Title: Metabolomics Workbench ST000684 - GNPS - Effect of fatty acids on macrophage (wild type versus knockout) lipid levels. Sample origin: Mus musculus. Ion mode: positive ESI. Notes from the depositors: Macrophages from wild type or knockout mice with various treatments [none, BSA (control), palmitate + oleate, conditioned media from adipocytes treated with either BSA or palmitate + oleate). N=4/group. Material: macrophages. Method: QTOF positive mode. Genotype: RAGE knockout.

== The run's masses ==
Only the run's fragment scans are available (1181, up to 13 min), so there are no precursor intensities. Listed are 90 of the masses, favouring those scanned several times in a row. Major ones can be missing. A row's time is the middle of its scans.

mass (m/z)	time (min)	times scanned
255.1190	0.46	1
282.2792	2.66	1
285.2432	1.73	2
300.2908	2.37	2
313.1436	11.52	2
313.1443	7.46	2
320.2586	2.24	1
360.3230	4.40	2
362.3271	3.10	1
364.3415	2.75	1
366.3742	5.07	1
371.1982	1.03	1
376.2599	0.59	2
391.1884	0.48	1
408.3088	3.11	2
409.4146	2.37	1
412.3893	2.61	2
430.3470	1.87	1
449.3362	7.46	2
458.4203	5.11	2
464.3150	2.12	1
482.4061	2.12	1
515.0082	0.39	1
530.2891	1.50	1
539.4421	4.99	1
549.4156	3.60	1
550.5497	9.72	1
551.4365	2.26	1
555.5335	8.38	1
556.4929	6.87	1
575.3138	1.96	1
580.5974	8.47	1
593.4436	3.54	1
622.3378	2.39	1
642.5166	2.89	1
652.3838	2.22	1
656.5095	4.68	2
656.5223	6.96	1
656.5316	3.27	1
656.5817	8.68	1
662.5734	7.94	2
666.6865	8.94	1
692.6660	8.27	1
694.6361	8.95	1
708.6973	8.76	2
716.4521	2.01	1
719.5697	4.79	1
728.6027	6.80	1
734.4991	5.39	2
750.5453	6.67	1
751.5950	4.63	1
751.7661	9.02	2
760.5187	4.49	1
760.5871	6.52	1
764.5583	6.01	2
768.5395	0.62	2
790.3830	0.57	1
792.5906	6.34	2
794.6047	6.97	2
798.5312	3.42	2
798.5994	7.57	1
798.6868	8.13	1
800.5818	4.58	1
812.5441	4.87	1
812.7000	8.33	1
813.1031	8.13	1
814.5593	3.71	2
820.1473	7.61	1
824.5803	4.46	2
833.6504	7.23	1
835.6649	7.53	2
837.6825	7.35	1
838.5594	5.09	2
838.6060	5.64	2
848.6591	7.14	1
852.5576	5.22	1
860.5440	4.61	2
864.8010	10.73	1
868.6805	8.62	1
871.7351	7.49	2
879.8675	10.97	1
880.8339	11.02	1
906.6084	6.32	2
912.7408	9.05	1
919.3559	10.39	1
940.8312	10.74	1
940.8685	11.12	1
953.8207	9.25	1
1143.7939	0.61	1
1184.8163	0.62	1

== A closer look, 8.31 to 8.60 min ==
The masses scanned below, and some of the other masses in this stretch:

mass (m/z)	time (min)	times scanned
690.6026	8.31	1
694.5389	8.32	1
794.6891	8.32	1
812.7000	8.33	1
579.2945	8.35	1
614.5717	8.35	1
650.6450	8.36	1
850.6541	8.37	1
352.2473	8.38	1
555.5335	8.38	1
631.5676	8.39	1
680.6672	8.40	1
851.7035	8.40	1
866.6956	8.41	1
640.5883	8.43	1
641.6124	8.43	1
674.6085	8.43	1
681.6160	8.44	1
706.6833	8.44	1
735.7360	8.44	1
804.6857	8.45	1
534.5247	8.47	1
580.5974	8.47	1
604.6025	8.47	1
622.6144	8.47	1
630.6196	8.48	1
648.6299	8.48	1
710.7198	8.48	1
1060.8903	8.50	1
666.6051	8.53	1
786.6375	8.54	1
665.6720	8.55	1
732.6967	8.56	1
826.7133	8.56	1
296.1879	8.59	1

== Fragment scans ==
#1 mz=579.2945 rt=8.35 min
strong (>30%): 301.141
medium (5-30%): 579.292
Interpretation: Tentative composition C32H44NaO8+. A better scan would help confirm this. Estimated probability 0.87.

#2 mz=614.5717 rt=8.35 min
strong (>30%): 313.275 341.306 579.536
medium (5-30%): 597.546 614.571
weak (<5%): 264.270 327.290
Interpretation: The fragments point to diacylglycerol: DG 16:0_18:0, C37H72O5, [M+NH4]+. Branching and the place of the chain on the backbone are not determined.
Peak assignments: 614.571 C37H76NO5+ (precursor); 597.546 C37H73O5+; 579.536 C37H71O4+; 341.306 C21H41O3+; 313.275 C19H37O3+

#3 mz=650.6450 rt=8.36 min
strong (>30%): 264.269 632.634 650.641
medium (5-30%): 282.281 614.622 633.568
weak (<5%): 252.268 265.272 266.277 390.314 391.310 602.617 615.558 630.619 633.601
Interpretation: Fragments are those of a ceramide. Mass fits Cer 18:1;O2/24:0, C42H83NO3, as [M+H]+.
Peak assignments: 650.641 C42H84NO3+ (precursor); 632.634 C42H82NO2+; 614.622 C42H80NO+; 282.281 C18H36NO+; 264.269 C18H34N+

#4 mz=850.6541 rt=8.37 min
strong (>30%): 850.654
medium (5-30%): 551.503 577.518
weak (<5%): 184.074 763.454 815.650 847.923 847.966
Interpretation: Probably HexCer 42:1;O2, C48H93NO8, as [M+K]+. Another ion of the same compound would help confirm this. Estimated probability 0.89.
Peak assignments: 850.654 C48H93KNO8+ (precursor); 577.518 C37H69O4+; 551.503 C35H67O4+

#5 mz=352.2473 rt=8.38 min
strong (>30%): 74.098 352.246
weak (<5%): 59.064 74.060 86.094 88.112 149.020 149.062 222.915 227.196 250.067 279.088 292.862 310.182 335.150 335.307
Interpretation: Tentative composition C20H34NO4+. A better scan would help confirm this.

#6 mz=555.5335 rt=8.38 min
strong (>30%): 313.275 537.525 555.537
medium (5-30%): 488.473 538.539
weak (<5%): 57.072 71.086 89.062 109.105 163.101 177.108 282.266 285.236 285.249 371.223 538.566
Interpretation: Tentative composition C35H71O4+. Another ion of the same compound would help confirm this. Estimated probability 0.52.
Peak assignments: 555.537 C35H71O4+ (precursor); 537.525 C35H69O3+; 313.275 C19H37O3+

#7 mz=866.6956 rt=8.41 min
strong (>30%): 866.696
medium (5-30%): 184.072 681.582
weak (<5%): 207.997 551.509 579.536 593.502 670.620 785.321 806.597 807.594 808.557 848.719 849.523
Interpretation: The ion is best explained as C51H97NO7P+.
Peak assignments: 866.696 C51H97NO7P+ (precursor); 579.536 C37H71O4+; 184.072 C5H15NO4P+

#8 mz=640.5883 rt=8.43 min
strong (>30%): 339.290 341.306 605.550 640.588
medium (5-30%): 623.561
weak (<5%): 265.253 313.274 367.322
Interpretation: Lipid: DG 18:0_18:1 (C39H74O5, [M+NH4]+). Double-bond positions are not determined.
Peak assignments: 640.588 C39H78NO5+ (precursor); 623.561 C39H75O5+; 605.550 C39H73O4+; 341.306 C21H41O3+; 339.290 C21H39O3+

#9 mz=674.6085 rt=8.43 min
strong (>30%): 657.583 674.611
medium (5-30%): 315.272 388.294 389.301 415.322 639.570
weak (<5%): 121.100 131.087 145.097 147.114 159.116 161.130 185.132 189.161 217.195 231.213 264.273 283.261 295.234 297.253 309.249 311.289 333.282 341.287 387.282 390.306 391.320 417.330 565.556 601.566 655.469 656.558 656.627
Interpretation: Tentative composition C43H80NO4+.
Peak assignments: 674.611 C43H80NO4+ (precursor); 657.583 C43H77O4+; 639.570 C43H75O3+; 391.320 C25H43O3+

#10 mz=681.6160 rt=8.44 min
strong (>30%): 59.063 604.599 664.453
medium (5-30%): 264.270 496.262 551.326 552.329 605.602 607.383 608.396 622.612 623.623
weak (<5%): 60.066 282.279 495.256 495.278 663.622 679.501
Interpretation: Composition C41H81N2O5+; not identified further. Another ion of the same compound would help confirm this.

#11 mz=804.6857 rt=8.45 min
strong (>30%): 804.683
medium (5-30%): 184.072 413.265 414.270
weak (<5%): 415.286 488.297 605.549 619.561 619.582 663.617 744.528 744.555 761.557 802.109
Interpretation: Level 3: PC O-38:0 | C46H94NO7P | [M+H]+. Sum composition; the individual chains are not resolved.
Peak assignments: 804.683 C46H95NO7P+ (precursor); 619.582 C37H80O4P+; 413.265 C19H42O7P+; 184.072 C5H15NO4P+

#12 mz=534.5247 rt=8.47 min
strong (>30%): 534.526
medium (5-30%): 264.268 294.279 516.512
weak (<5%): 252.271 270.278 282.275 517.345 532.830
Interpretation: [M+H-H2O]+ of Cer 18:1;O2/17:0, C35H69NO3 (rule-based lipid annotation).
Peak assignments: 534.526 C35H68NO2+ (precursor); 516.512 C35H66NO+; 294.279 C19H36NO+; 264.268 C18H34N+

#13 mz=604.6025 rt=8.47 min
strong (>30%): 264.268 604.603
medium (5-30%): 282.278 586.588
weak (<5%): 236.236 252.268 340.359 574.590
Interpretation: Composition C40H78NO2+; not identified further. Estimated probability 1.00.
Peak assignments: 604.603 C40H78NO2+ (precursor); 574.590 C39H76NO+; 282.278 C18H36NO+; 264.268 C18H34N+; 252.268 C17H34N+; 236.236 C16H30N+

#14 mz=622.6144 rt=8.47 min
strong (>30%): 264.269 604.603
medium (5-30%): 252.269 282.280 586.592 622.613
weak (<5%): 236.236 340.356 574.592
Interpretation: Fragments are those of a ceramide. Mass fits Cer 18:1;O2/22:0, C40H79NO3, as [M+H]+.
Peak assignments: 622.613 C40H80NO3+ (precursor); 604.603 C40H78NO2+; 586.592 C40H76NO+; 282.280 C18H36NO+; 264.269 C18H34N+; 252.269 C17H34N+

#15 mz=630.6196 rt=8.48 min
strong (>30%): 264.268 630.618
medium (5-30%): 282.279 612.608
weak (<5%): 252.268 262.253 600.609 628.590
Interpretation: Composition C42H80NO2+; not identified further. Estimated probability 1.00.
Peak assignments: 630.618 C42H80NO2+ (precursor); 612.608 C42H78NO+; 600.609 C41H78NO+; 282.279 C18H36NO+; 264.268 C18H34N+; 252.268 C17H34N+

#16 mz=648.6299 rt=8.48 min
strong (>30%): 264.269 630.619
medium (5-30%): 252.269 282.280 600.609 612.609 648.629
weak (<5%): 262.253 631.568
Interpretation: Cer 18:1;O2/24:1, C42H81NO3, [M+H]+; ceramide by its class-specific fragments.
Peak assignments: 648.629 C42H82NO3+ (precursor); 630.619 C42H80NO2+; 612.609 C42H78NO+; 600.609 C41H78NO+; 282.280 C18H36NO+; 264.269 C18H34N+; 252.269 C17H34N+

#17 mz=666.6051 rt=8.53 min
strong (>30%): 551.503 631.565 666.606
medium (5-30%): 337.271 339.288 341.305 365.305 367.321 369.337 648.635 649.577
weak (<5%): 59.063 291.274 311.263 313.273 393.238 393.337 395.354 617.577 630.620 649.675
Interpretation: Likely formula C41H76O5 ([M+NH4]+, ion C41H80NO5+). Estimated probability 0.99.
Peak assignments: 666.606 C41H80NO5+ (precursor); 649.577 C41H77O5+; 631.565 C41H75O4+; 551.503 C35H67O4+; 393.337 C25H45O3+; 369.337 C23H45O3+; 367.321 C23H43O3+; 365.305 C23H41O3+; 341.305 C21H41O3+; 339.288 C21H39O3+; 313.273 C19H37O3+

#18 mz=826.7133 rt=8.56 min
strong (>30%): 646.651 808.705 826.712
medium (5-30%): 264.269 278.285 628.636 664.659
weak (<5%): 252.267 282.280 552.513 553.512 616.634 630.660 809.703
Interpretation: Likely formula C49H95NO8 ([M+H]+, ion C49H96NO8+). Estimated probability 0.99.
Peak assignments: 826.712 C49H96NO8+ (precursor); 808.705 C49H94NO7+; 664.659 C43H86NO3+; 646.651 C43H84NO2+; 628.636 C43H82NO+; 278.285 C19H36N+; 264.269 C18H34N+

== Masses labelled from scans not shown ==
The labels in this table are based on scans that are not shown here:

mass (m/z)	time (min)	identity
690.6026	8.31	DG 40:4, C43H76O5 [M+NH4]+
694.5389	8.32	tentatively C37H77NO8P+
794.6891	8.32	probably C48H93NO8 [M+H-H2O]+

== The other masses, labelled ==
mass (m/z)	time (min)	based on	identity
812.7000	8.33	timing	probably [M+H]+ of the molecule that gives 850.6541 (likely HexCer 42:1;O2)
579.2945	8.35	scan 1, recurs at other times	tentatively C32H44NaO8+ (perhaps background, or a peak's tail)
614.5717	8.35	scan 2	DG 16:0_18:0, C37H72O5 [M+NH4]+
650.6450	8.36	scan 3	Cer 18:1;O2/24:0, C42H83NO3 [M+H]+
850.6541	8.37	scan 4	likely HexCer 42:1;O2, C48H93NO8 [M+K]+
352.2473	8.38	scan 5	tentatively C20H34NO4+
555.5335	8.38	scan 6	tentatively C35H71O4+
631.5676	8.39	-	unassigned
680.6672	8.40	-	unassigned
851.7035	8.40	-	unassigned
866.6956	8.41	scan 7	C51H97NO7P+
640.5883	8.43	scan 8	DG 18:0_18:1, C39H74O5 [M+NH4]+
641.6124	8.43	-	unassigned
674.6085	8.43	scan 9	tentatively C43H80NO4+
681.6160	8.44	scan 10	probably C41H81N2O5+
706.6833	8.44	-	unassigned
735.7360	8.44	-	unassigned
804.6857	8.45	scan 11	PC O-38:0, C46H94NO7P [M+H]+
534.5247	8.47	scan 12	Cer 18:1;O2/17:0, C35H69NO3 [M+H-H2O]+
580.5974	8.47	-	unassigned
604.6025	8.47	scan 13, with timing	probably [M+H-H2O]+ of the molecule that gives 622.6144 (Cer 18:1;O2/22:0)
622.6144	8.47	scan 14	Cer 18:1;O2/22:0, C40H79NO3 [M+H]+
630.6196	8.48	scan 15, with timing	probably [M+H-H2O]+ of the molecule that gives 648.6299 (Cer 18:1;O2/24:1)
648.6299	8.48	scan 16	Cer 18:1;O2/24:1, C42H81NO3 [M+H]+
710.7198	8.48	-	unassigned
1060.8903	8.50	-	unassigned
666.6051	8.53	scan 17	probably C41H76O5 [M+NH4]+
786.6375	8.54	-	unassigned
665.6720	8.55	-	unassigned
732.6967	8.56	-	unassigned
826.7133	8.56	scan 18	probably C49H95NO8 [M+H]+
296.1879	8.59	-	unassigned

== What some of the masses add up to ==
- At 8.37 min, 2 masses probably come from one molecule, likely HexCer 42:1;O2 (C48H93NO8): 850.6541 [M+K]+ and 812.7000 [M+H]+.
- At 8.47 min, 2 masses probably come from one molecule, Cer 18:1;O2/22:0 (C40H79NO3): 622.6144 [M+H]+ and 604.6025 [M+H-H2O]+.
- At 8.48 min, 2 masses probably come from one molecule, Cer 18:1;O2/24:1 (C42H81NO3): 648.6299 [M+H]+ and 630.6196 [M+H-H2O]+.